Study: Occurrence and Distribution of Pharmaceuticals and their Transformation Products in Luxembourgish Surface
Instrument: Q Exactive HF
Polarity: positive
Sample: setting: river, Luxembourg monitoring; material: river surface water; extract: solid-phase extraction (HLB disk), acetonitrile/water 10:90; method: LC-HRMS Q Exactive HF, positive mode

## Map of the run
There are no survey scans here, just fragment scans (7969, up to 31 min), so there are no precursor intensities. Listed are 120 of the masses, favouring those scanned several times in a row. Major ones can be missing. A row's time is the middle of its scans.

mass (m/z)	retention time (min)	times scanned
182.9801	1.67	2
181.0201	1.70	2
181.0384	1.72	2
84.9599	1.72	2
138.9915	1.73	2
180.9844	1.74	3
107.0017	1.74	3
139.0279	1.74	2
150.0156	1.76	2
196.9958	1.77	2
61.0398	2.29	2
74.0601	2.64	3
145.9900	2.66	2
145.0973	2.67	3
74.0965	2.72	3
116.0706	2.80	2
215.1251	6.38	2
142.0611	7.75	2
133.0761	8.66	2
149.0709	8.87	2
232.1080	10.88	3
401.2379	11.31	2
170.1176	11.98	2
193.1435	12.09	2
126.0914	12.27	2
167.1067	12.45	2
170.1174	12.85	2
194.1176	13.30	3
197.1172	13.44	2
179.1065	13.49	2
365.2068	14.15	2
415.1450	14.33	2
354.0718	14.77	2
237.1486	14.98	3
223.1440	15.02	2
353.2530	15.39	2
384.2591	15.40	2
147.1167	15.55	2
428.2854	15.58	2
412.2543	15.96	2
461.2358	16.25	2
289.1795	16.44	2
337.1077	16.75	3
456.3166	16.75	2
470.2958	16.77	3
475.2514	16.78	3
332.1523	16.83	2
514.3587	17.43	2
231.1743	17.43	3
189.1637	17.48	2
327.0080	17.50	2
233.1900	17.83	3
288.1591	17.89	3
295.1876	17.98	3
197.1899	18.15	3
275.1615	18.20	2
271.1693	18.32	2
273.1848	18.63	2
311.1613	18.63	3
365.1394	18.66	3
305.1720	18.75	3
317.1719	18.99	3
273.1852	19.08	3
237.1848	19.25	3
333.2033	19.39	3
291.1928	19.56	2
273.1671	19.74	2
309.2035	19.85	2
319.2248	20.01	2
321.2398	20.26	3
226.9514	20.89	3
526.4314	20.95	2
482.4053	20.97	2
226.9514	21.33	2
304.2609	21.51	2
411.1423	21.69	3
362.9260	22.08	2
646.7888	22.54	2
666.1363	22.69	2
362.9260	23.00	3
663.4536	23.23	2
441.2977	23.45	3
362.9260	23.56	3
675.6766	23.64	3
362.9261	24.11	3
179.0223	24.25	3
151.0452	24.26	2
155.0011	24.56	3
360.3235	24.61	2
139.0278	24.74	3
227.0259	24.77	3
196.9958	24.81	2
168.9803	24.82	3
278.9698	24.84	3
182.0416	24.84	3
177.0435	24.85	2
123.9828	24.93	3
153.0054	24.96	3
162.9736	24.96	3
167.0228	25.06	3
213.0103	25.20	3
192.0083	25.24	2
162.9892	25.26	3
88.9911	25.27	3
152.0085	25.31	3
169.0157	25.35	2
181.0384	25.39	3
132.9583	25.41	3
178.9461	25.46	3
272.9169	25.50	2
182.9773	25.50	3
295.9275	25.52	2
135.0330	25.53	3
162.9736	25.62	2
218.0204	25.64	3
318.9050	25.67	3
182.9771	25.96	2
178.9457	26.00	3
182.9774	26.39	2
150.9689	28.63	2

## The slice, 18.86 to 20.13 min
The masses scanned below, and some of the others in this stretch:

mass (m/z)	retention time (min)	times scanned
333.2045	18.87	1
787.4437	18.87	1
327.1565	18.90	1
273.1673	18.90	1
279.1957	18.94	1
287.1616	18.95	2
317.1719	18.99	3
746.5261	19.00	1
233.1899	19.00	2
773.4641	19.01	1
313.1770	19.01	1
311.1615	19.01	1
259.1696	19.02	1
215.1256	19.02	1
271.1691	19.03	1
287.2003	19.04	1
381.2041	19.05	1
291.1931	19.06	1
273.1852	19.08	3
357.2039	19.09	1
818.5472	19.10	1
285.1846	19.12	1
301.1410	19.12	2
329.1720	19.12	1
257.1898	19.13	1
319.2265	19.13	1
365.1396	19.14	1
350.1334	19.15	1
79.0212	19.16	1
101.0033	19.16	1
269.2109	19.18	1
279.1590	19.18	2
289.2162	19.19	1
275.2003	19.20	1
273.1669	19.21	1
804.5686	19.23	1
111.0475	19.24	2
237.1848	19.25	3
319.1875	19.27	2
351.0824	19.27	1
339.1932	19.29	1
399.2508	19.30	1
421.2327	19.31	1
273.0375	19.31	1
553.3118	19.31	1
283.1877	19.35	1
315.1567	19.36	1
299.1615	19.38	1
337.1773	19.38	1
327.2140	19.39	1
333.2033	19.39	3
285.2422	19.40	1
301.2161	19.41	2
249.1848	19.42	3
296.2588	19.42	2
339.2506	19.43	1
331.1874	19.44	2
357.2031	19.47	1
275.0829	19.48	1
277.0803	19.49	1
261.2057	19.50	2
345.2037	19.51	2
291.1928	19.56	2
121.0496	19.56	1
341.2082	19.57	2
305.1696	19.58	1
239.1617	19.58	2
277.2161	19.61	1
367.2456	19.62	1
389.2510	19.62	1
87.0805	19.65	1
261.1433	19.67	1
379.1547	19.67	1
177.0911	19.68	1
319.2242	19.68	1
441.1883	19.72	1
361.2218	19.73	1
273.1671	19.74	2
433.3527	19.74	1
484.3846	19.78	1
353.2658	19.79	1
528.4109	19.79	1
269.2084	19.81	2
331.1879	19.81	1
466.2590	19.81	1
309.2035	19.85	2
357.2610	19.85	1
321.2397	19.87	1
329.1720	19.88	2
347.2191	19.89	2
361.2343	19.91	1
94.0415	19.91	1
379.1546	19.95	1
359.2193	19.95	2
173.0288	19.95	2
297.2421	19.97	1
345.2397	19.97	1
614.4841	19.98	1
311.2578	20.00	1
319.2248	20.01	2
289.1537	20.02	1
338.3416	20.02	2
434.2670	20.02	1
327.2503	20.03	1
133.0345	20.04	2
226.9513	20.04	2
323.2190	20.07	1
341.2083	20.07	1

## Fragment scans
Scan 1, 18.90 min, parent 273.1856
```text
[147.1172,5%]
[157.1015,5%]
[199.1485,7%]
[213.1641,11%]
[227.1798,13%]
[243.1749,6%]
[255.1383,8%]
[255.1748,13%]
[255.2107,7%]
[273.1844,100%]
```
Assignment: Tentative composition C18H25O2+. Estimated probability 0.78.
Peaks:
m/z 273.1844 C18H25O2+ (precursor)
m/z 255.1748 C18H23O+
m/z 243.1749 C17H23O+
m/z 227.1798 C17H23+
m/z 213.1641 C16H21+
m/z 199.1485 C15H19+
m/z 157.1015 C12H13+
m/z 147.1172 C11H15+

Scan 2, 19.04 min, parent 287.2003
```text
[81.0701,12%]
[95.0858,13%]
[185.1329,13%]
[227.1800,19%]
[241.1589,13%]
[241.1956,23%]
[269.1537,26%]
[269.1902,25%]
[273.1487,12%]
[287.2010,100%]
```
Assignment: The ion is C19H27O2+. Estimated probability 0.99.
Peaks:
m/z 287.2010 C19H27O2+ (precursor)
m/z 269.1902 C19H25O+
m/z 241.1956 C18H25+
m/z 241.1589 C17H21O+
m/z 227.1800 C17H23+
m/z 185.1329 C14H17+
m/z 95.0858 C7H11+
m/z 81.0701 C6H9+

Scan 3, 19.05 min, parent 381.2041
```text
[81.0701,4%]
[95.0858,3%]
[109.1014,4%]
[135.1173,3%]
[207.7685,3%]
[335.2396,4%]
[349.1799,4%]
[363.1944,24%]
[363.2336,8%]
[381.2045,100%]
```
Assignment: Tentative composition C22H30NaO4+. Estimated probability 0.87.
Peaks:
m/z 381.2045 C22H30NaO4+ (precursor)
m/z 363.1944 C22H28NaO3+
m/z 135.1173 C10H15+
m/z 109.1014 C8H13+
m/z 95.0858 C7H11+
m/z 81.0701 C6H9+

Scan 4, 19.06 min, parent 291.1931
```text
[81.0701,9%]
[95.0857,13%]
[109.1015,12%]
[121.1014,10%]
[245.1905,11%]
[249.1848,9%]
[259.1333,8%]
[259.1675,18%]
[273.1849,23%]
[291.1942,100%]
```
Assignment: Tentative composition C16H28NaO3+. This scan alone may not settle the call. Estimated probability 0.76.
Peaks:
m/z 291.1942 C16H28NaO3+ (precursor)
m/z 259.1675 C15H24NaO2+
m/z 249.1848 C16H25O2+
m/z 121.1014 C9H13+
m/z 109.1015 C8H13+
m/z 95.0857 C7H11+
m/z 81.0701 C6H9+

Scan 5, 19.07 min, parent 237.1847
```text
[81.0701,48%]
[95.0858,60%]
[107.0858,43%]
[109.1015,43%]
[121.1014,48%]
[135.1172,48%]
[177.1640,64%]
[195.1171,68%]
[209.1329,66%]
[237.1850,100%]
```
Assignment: C15H25O2+; most likely C15H24O2 as [M+H]+. No structure assigned. Estimated probability 0.84.
Peaks:
m/z 237.1850 C15H25O2+ (precursor)
m/z 177.1640 C13H21+
m/z 135.1172 C10H15+
m/z 121.1014 C9H13+
m/z 109.1015 C8H13+
m/z 107.0858 C8H11+
m/z 95.0858 C7H11+
m/z 81.0701 C6H9+

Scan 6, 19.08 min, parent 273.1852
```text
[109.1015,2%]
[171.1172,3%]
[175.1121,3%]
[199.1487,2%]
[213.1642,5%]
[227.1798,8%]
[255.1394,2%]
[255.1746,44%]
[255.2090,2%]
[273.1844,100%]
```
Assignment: The ion is C18H25O2+. Estimated probability 1.00.
Peaks:
m/z 273.1844 C18H25O2+ (precursor)
m/z 255.1746 C18H23O+
m/z 227.1798 C17H23+
m/z 213.1642 C16H21+
m/z 199.1487 C15H19+
m/z 175.1121 C12H15O+
m/z 171.1172 C13H15+
m/z 109.1015 C8H13+

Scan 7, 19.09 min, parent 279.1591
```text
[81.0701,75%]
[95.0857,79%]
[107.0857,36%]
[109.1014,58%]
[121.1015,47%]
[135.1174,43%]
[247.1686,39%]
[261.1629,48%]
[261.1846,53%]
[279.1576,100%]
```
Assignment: The ion is C16H23O4+. Estimated probability 0.99.
Peaks:
m/z 279.1576 C16H23O4+ (precursor)
m/z 135.1174 C10H15+
m/z 121.1015 C9H13+
m/z 109.1014 C8H13+
m/z 107.0857 C8H11+
m/z 95.0857 C7H11+
m/z 81.0701 C6H9+

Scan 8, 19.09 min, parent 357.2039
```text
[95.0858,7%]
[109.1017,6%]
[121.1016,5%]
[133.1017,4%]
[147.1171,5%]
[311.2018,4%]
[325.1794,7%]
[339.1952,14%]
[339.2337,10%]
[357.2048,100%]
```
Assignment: C20H30NaO4+; most likely C20H30O4 as [M+Na]+. No structure assigned. Estimated probability 0.84.
Peaks:
m/z 357.2048 C20H30NaO4+ (precursor)
m/z 147.1171 C11H15+
m/z 133.1017 C10H13+
m/z 121.1016 C9H13+
m/z 109.1017 C8H13+
m/z 95.0858 C7H11+

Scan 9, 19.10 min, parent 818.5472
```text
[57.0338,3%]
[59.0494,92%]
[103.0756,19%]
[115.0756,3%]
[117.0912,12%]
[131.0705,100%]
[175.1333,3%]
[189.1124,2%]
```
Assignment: Tentative composition C39H80NO16+. Estimated probability 0.58.
Peaks:
m/z 131.0705 C6H11O3+
m/z 117.0912 C6H13O2+
m/z 103.0756 C5H11O2+
m/z 59.0494 C3H7O+

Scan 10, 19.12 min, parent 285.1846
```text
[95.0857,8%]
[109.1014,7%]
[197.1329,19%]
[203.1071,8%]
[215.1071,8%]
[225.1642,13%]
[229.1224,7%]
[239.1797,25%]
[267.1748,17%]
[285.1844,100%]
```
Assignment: The ion is C19H25O2+. Estimated probability 1.00.
Peaks:
m/z 285.1844 C19H25O2+ (precursor)
m/z 267.1748 C19H23O+
m/z 239.1797 C18H23+
m/z 229.1224 C15H17O2+
m/z 225.1642 C17H21+
m/z 215.1071 C14H15O2+
m/z 203.1071 C13H15O2+
m/z 197.1329 C15H17+
m/z 109.1014 C8H13+
m/z 95.0857 C7H11+

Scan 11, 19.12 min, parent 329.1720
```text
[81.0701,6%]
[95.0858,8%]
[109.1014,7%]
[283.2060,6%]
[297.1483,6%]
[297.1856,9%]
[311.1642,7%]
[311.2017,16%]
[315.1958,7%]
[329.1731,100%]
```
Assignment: Tentative composition C18H26NaO4+. The call may need more than this one scan. Estimated probability 0.64.
Peaks:
m/z 329.1731 C18H26NaO4+ (precursor)
m/z 109.1014 C8H13+
m/z 95.0858 C7H11+
m/z 81.0701 C6H9+

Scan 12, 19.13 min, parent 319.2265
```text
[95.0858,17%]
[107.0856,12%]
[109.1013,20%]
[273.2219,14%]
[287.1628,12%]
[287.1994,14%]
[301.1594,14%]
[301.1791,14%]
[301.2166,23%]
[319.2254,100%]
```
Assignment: The ion is C20H31O3+. This scan alone may not settle the call. Estimated probability 0.98.
Candidates for C20H30O3 [M+H]+, with the chance of each:
Steviol, C=C1CC23CCC4C(C)(C(=O)O)CCCC4(C)C2CCC1(O)C3 (0.14)
Isosteviol, CC12CCC3C(CCC4C(C)(C(=O)O)CCCC34C)(CC1=O)C2 (0.04)
none of these (0.82)
Peaks:
m/z 319.2254 C20H31O3+ (precursor)
m/z 301.2166 C20H29O2+
m/z 273.2219 C19H29O+
m/z 109.1013 C8H13+
m/z 107.0856 C8H11+
m/z 95.0858 C7H11+

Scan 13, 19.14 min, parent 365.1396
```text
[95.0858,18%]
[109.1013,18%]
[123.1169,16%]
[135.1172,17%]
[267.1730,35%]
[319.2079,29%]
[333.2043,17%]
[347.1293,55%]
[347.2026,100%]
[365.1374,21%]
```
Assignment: Mass differences fit H2O to 347.1293. Small ions: 135.1172 C10H15+, 123.1169 C9H15+, 109.1013 C8H13+, 95.0858 C7H11+.

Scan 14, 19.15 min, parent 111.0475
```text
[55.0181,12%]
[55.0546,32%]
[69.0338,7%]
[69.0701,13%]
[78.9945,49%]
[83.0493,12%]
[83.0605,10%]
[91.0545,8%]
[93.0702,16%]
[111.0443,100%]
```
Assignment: No confident match or formula.

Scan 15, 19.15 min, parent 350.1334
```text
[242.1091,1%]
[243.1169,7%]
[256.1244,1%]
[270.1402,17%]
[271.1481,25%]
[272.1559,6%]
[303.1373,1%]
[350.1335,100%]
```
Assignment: C17H21FN3O2S+; most likely C17H20FN3O2S as [M+H]+. No structure assigned. Estimated probability 0.74.
Candidates for C17H20FN3O2S [M+H]+, with the chance of each:
C=Cc1c(-c2ccc(F)cc2)nc(N(C)S(C)(=O)=O)nc1C(C)C (0.27)
none of these (0.73)
Peaks:
m/z 350.1335 C17H21FN3O2S+ (precursor)
m/z 272.1559 C16H19FN3+
m/z 271.1481 C16H18FN3+•
m/z 270.1402 C16H17FN3+
m/z 256.1244 C15H15FN3+
m/z 243.1169 C11H19N2O2S+

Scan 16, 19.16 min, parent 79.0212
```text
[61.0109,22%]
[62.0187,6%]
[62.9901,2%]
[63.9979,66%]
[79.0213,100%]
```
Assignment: Best structure, with high confidence: Dimethyl sulfoxide, C[S+](C)[O-] (C2H6OS, [M+H]+). Estimated probability 0.90.
Candidates for C2H6OS [M+H]+, with the chance of each:
Dimethyl sulfoxide, C[S+](C)[O-] (0.90)
none of these (0.10)
Peaks:
m/z 79.0213 C2H7OS+ (precursor)
m/z 61.0109 C2H5S+

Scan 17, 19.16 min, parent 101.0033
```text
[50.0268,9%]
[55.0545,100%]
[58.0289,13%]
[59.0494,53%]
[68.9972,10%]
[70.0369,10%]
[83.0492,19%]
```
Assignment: The ion is C2H6NaOS+. This ion alone may not settle the call.

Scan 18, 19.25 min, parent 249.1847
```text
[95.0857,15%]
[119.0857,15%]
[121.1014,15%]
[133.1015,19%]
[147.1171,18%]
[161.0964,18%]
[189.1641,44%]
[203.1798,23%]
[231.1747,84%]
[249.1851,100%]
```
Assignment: The ion is C16H25O2+. Estimated probability 1.00.
Peaks:
m/z 249.1851 C16H25O2+ (precursor)
m/z 231.1747 C16H23O+
m/z 203.1798 C15H23+
m/z 189.1641 C14H21+
m/z 161.0964 C11H13O+
m/z 147.1171 C11H15+
m/z 133.1015 C10H13+
m/z 121.1014 C9H13+
m/z 119.0857 C9H11+
m/z 95.0857 C7H11+

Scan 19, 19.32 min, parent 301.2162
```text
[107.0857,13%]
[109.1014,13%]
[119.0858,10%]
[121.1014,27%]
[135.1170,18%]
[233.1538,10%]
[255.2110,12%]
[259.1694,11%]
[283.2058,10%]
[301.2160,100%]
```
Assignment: The ion is C20H29O2+. Estimated probability 1.00.
Peaks:
m/z 301.2160 C20H29O2+ (precursor)
m/z 283.2058 C20H27O+
m/z 259.1694 C17H23O2+
m/z 255.2110 C19H27+
m/z 233.1538 C15H21O2+
m/z 135.1170 C10H15+
m/z 121.1014 C9H13+
m/z 119.0858 C9H11+
m/z 109.1014 C8H13+
m/z 107.0857 C8H11+

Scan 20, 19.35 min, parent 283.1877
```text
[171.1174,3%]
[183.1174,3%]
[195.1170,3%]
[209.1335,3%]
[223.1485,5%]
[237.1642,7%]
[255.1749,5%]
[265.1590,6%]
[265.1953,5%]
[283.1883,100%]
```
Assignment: Unassigned.

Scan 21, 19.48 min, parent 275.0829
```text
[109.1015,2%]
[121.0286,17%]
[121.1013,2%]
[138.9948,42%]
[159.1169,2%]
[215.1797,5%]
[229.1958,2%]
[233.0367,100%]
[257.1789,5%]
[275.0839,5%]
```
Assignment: C16H16ClO2+; most likely C16H15ClO2 as [M+H]+. No structure assigned. Estimated probability 0.96.
Peaks:
m/z 275.0839 C16H16ClO2+ (precursor)
m/z 233.0367 C13H10ClO2+
m/z 138.9948 C7H4ClO+
m/z 121.0286 C7H5O2+

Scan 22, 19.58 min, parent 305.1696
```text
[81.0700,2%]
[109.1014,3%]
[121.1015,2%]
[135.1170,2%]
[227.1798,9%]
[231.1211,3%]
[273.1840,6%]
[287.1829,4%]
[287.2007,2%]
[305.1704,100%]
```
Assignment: Small ions: 135.1170 C10H15+, 121.1015 C9H13+, 109.1014 C8H13+, 81.0700 C6H9+.

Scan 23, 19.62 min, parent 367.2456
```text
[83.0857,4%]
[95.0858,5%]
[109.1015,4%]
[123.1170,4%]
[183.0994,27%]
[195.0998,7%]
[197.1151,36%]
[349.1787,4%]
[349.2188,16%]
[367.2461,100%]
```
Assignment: C19H36NaO5+; most likely C19H36O5 as [M+Na]+. No structure assigned. Estimated probability 0.90.
Peaks:
m/z 367.2461 C19H36NaO5+ (precursor)
m/z 197.1151 C9H18NaO3+
m/z 195.0998 C9H16NaO3+
m/z 183.0994 C8H16NaO3+
m/z 123.1170 C9H15+
m/z 109.1015 C8H13+
m/z 95.0858 C7H11+
m/z 83.0857 C6H11+

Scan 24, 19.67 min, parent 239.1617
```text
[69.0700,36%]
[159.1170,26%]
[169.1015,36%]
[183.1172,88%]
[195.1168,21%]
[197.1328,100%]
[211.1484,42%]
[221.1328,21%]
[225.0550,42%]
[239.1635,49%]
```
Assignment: Small ions: 69.0700 C5H9+.

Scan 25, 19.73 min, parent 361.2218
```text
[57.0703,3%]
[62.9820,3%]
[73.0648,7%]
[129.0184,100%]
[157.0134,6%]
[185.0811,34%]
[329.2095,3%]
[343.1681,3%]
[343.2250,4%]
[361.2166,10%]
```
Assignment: The ion is C18H33O7+. Estimated probability 0.99. Likely class: Carboxylic acids and derivatives.
Peaks:
m/z 185.0811 C9H13O4+
m/z 157.0134 C6H5O5+
m/z 129.0184 C5H5O4+
m/z 73.0648 C4H9O+

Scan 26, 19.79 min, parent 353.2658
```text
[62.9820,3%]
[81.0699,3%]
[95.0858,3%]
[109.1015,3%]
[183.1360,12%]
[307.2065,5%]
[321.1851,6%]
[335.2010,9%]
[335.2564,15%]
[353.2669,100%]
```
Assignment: Mass differences fit H2O to 335.2564. Small ions: 109.1015 C8H13+, 95.0858 C7H11+, 81.0699 C6H9+.

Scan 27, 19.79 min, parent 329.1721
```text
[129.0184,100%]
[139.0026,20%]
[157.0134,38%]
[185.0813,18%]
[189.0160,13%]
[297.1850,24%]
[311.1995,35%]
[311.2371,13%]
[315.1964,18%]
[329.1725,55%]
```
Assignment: Tentative composition C18H26NaO4+. The call may need more than this one scan. Estimated probability 0.68.
Peaks:
m/z 329.1725 C18H26NaO4+ (precursor)
m/z 189.0160 C8H6NaO4+
m/z 185.0813 C9H13O4+
m/z 129.0184 C5H5O4+

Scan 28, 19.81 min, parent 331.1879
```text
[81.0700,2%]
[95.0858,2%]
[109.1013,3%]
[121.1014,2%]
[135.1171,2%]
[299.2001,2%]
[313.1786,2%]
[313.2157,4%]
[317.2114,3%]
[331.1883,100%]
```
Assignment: Tentative composition C18H28NaO4+. Estimated probability 0.56.
Peaks:
m/z 331.1883 C18H28NaO4+ (precursor)
m/z 313.1786 C18H26NaO3+
m/z 135.1171 C10H15+
m/z 121.1014 C9H13+
m/z 109.1013 C8H13+
m/z 95.0858 C7H11+
m/z 81.0700 C6H9+

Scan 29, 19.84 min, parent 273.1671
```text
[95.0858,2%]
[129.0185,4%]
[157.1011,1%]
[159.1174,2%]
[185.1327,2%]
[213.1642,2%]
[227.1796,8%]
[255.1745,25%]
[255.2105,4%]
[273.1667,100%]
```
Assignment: Small ions: 159.1174 C12H15+, 157.1011 C12H13+, 95.0858 C7H11+.

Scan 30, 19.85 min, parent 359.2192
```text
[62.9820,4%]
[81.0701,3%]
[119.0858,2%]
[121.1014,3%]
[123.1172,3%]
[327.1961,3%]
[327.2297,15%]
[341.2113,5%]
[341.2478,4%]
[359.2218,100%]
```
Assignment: Tentative composition C20H32NaO4+.

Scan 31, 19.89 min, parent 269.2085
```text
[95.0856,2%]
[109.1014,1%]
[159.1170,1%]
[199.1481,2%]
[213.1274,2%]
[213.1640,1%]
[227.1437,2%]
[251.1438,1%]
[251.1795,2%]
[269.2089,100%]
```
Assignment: The ion is C14H30NaO3+. This ion alone may not settle the call.

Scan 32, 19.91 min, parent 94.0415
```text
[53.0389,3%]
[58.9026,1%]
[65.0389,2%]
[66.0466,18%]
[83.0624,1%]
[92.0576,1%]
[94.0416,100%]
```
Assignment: Mass differences fit CO to 66.0466. Small ions: 65.0389 C5H5+, 53.0389 C4H5+.

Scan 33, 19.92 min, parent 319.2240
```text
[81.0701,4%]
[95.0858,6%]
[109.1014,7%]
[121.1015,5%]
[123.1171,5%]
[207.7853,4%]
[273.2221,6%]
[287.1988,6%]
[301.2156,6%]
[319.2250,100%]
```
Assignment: C18H32NaO3+; most likely C18H32O3 as [M+Na]+. No structure assigned. Estimated probability 0.76.
Peaks:
m/z 319.2250 C18H32NaO3+ (precursor)
m/z 287.1988 C17H28NaO2+
m/z 123.1171 C9H15+
m/z 121.1015 C9H13+
m/z 109.1014 C8H13+
m/z 95.0858 C7H11+
m/z 81.0701 C6H9+

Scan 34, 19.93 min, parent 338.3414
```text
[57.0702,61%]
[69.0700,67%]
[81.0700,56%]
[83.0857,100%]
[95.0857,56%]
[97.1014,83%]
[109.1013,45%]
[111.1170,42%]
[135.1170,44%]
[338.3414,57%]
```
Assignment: C22H44NO+; most likely C22H43NO as [M+H]+. No structure assigned. Estimated probability 0.94. Likely class: Fatty Acyls.
Peaks:
m/z 338.3414 C22H44NO+ (precursor)
m/z 135.1170 C10H15+
m/z 111.1170 C8H15+
m/z 109.1013 C8H13+
m/z 97.1014 C7H13+
m/z 95.0857 C7H11+
m/z 83.0857 C6H11+
m/z 81.0700 C6H9+
m/z 69.0700 C5H9+
m/z 57.0702 C4H9+

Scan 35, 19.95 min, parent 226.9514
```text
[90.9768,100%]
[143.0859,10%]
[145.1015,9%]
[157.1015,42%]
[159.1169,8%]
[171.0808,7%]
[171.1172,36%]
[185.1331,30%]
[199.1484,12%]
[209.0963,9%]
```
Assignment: Likely salt cluster ion. Estimated probability 0.95.

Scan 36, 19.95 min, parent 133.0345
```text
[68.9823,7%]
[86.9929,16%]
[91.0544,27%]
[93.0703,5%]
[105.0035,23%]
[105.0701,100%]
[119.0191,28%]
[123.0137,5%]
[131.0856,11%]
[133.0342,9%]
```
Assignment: Probably not a sample metabolite as such: magnesium adduct ion, MgC3H9O4+. Estimated probability 0.83.

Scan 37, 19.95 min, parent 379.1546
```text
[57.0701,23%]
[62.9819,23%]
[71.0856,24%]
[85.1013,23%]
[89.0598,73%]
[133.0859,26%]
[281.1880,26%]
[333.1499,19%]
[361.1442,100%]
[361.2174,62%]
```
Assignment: Tentative composition C23H23O5+. This scan alone may not settle the call. Estimated probability 0.69.
Peaks:
m/z 361.1442 C23H21O4+
m/z 333.1499 C22H21O3+
m/z 85.1013 C6H13+
m/z 71.0856 C5H11+
m/z 57.0701 C4H9+

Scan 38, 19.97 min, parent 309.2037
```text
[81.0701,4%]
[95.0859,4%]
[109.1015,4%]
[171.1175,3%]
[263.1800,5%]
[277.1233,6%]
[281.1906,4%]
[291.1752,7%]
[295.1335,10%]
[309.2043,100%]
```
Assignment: Tentative composition C16H30NaO4+. The call may need more than this one scan.

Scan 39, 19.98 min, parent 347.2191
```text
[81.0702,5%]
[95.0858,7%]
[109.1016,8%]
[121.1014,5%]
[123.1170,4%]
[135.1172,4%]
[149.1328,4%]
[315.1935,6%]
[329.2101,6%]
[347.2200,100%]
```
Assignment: Tentative composition C19H32NaO4+. Estimated probability 0.59.
Peaks:
m/z 347.2200 C19H32NaO4+ (precursor)
m/z 329.2101 C19H30NaO3+
m/z 315.1935 C18H28NaO3+
m/z 149.1328 C11H17+
m/z 135.1172 C10H15+
m/z 123.1170 C9H15+
m/z 121.1014 C9H13+
m/z 109.1016 C8H13+
m/z 95.0858 C7H11+
m/z 81.0702 C6H9+

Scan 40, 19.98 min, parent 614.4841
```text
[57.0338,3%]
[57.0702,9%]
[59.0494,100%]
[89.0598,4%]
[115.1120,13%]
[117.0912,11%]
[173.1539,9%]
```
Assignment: C31H68NO10+; most likely C31H64O10 as [M+NH4]+. No structure assigned. Estimated probability 0.95.
Candidates for C31H64O10 [M+NH4]+, with the chance of each:
CCCCOCC(C)OCC(C)OCC(C)OCC(C)OCC(C)OCC(C)OCC(C)OCC(C)OCC(C)O (0.46)
CCCCOC(C)COC(C)COC(C)COC(C)COC(C)COC(C)COC(C)COC(C)COC(C)CO (0.09)
none of these (0.45)
Peaks:
m/z 173.1539 C10H21O2+
m/z 117.0912 C6H13O2+
m/z 115.1120 C7H15O+
m/z 89.0598 C4H9O2+
m/z 59.0494 C3H7O+
m/z 57.0702 C4H9+

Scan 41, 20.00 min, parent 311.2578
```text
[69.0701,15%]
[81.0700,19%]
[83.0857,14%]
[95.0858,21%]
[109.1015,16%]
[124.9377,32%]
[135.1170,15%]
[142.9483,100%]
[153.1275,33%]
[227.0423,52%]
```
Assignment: The ion is C19H35O3+.

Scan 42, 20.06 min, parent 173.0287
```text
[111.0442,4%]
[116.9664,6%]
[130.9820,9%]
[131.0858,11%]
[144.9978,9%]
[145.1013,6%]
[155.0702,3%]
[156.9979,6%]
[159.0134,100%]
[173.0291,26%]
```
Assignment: Not annotated.

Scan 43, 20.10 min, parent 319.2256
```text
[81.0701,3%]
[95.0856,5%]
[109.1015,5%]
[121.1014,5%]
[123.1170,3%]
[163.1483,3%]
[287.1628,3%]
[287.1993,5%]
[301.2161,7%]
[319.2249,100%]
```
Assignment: Tentative composition C20H31O3+. Estimated probability 0.82.
Peaks:
m/z 319.2249 C20H31O3+ (precursor)
m/z 301.2161 C20H29O2+
m/z 163.1483 C12H19+
m/z 123.1170 C9H15+
m/z 121.1014 C9H13+
m/z 109.1015 C8H13+
m/z 95.0856 C7H11+
m/z 81.0701 C6H9+

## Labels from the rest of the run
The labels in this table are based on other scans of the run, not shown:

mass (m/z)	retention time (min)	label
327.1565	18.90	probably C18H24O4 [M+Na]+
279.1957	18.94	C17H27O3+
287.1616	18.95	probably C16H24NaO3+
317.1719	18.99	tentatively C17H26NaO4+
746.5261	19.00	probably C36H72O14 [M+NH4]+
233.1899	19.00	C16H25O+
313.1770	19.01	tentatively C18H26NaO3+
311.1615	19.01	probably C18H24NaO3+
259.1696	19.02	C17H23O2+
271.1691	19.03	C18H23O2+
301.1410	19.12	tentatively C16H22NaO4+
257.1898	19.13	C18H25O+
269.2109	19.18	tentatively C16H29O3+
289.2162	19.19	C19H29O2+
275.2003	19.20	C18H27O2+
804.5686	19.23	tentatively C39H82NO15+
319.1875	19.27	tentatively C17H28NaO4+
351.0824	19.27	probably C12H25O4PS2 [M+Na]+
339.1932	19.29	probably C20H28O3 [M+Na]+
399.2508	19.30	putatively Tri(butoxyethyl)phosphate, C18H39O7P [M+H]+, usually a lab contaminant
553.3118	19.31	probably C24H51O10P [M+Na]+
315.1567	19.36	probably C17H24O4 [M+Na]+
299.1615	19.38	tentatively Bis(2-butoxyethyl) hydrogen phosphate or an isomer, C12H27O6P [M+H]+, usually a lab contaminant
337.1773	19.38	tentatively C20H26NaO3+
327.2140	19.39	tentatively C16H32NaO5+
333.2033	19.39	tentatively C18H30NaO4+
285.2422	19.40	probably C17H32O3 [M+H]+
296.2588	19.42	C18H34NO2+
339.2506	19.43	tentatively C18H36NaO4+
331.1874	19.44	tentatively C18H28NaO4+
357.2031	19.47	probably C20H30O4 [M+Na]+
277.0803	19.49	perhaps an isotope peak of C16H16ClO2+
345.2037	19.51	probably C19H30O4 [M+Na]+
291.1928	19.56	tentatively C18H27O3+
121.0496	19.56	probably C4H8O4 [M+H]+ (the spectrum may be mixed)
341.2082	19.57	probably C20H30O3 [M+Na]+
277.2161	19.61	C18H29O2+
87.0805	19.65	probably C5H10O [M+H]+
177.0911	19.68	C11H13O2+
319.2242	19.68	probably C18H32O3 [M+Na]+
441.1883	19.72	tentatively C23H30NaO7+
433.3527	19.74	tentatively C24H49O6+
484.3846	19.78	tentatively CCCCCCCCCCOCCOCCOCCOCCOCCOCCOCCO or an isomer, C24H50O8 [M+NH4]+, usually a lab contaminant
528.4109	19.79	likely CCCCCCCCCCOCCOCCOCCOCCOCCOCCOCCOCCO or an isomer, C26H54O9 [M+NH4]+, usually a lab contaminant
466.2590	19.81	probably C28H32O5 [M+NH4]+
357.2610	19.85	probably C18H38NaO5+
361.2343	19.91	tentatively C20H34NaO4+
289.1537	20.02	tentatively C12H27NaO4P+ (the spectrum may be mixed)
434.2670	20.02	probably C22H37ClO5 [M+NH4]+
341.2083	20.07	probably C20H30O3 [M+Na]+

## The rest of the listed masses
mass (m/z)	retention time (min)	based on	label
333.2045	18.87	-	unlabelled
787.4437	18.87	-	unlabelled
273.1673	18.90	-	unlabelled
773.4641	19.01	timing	probably [M+2Na-H]+ of the molecule that gives 746.5261 (C36H72O14)
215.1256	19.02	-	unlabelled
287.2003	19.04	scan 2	C19H27O2+
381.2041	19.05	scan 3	tentatively C22H30NaO4+
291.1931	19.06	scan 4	tentatively C16H28NaO3+
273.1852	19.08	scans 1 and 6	tentatively C18H25O2+
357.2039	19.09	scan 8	probably C20H30O4 [M+Na]+
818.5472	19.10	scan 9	tentatively C39H80NO16+
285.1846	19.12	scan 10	C19H25O2+
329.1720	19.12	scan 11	tentatively C18H26NaO4+
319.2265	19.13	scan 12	probably C20H31O3+
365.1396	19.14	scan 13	unlabelled
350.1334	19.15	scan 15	probably C17H20FN3O2S [M+H]+
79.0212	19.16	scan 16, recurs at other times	Dimethyl sulfoxide, C2H6OS [M+H]+, usually a lab contaminant (perhaps background, or a peak's tail)
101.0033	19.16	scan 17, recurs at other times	probably C2H6NaOS+ (perhaps background, or a peak's tail)
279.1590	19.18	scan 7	C16H23O4+
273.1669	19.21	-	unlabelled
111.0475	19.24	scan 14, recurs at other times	unlabelled (perhaps background, or a peak's tail)
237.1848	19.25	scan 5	probably C15H24O2 [M+H]+
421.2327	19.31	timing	probably [M+Na]+ of the molecule that gives 399.2508 (putatively Tri(butoxyethyl)phosphate), usually a lab contaminant
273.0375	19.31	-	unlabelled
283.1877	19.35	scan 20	unlabelled
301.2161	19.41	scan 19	C20H29O2+
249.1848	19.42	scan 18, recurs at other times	C16H25O2+ (perhaps background, or a peak's tail)
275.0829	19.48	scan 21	probably C16H15ClO2 [M+H]+
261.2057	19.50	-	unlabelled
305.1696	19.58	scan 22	unlabelled
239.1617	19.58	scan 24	unlabelled
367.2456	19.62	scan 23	probably C19H36O5 [M+Na]+
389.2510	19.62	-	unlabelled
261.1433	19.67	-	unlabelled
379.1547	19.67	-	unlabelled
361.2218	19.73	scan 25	C18H33O7+
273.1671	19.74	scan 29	unlabelled
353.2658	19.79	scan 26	unlabelled
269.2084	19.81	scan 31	probably C14H30NaO3+
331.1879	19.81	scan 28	tentatively C18H28NaO4+
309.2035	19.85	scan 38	tentatively C16H30NaO4+
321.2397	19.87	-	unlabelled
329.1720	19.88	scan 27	tentatively C18H26NaO4+
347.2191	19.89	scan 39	tentatively C19H32NaO4+
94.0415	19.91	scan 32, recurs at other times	unlabelled (perhaps background, or a peak's tail)
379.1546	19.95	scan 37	tentatively C23H23O5+
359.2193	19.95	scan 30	tentatively C20H32NaO4+
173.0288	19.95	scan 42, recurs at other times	unlabelled (perhaps background, or a peak's tail)
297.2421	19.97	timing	probably [M+H]+ of the molecule that gives 319.2248 (C18H32O3)
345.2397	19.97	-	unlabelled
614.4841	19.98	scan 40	probably C31H64O10 [M+NH4]+, in a PEG-type series, so probably a contaminant
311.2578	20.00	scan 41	probably C19H35O3+
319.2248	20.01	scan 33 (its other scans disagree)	probably C18H32O3 [M+Na]+
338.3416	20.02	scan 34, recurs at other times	probably C22H43NO [M+H]+ (perhaps background, or a peak's tail)
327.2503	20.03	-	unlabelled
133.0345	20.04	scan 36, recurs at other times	probably a magnesium adduct ion (perhaps background, or a peak's tail)
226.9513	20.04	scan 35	probably a salt cluster ion
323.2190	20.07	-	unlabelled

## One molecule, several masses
- At 19.00 min, 2 masses probably come from one molecule, C36H72O14: 746.5261 [M+NH4]+ and 773.4641 [M+2Na-H]+.
- At 19.30 min, 2 masses probably come from one molecule, putatively Tri(butoxyethyl)phosphate (C18H39O7P), usually a lab contaminant: 399.2508 [M+H]+ and 421.2327 [M+Na]+.
- At 20.01 min, 2 masses probably come from one molecule, C18H32O3: 319.2248 [M+Na]+ and 297.2421 [M+H]+.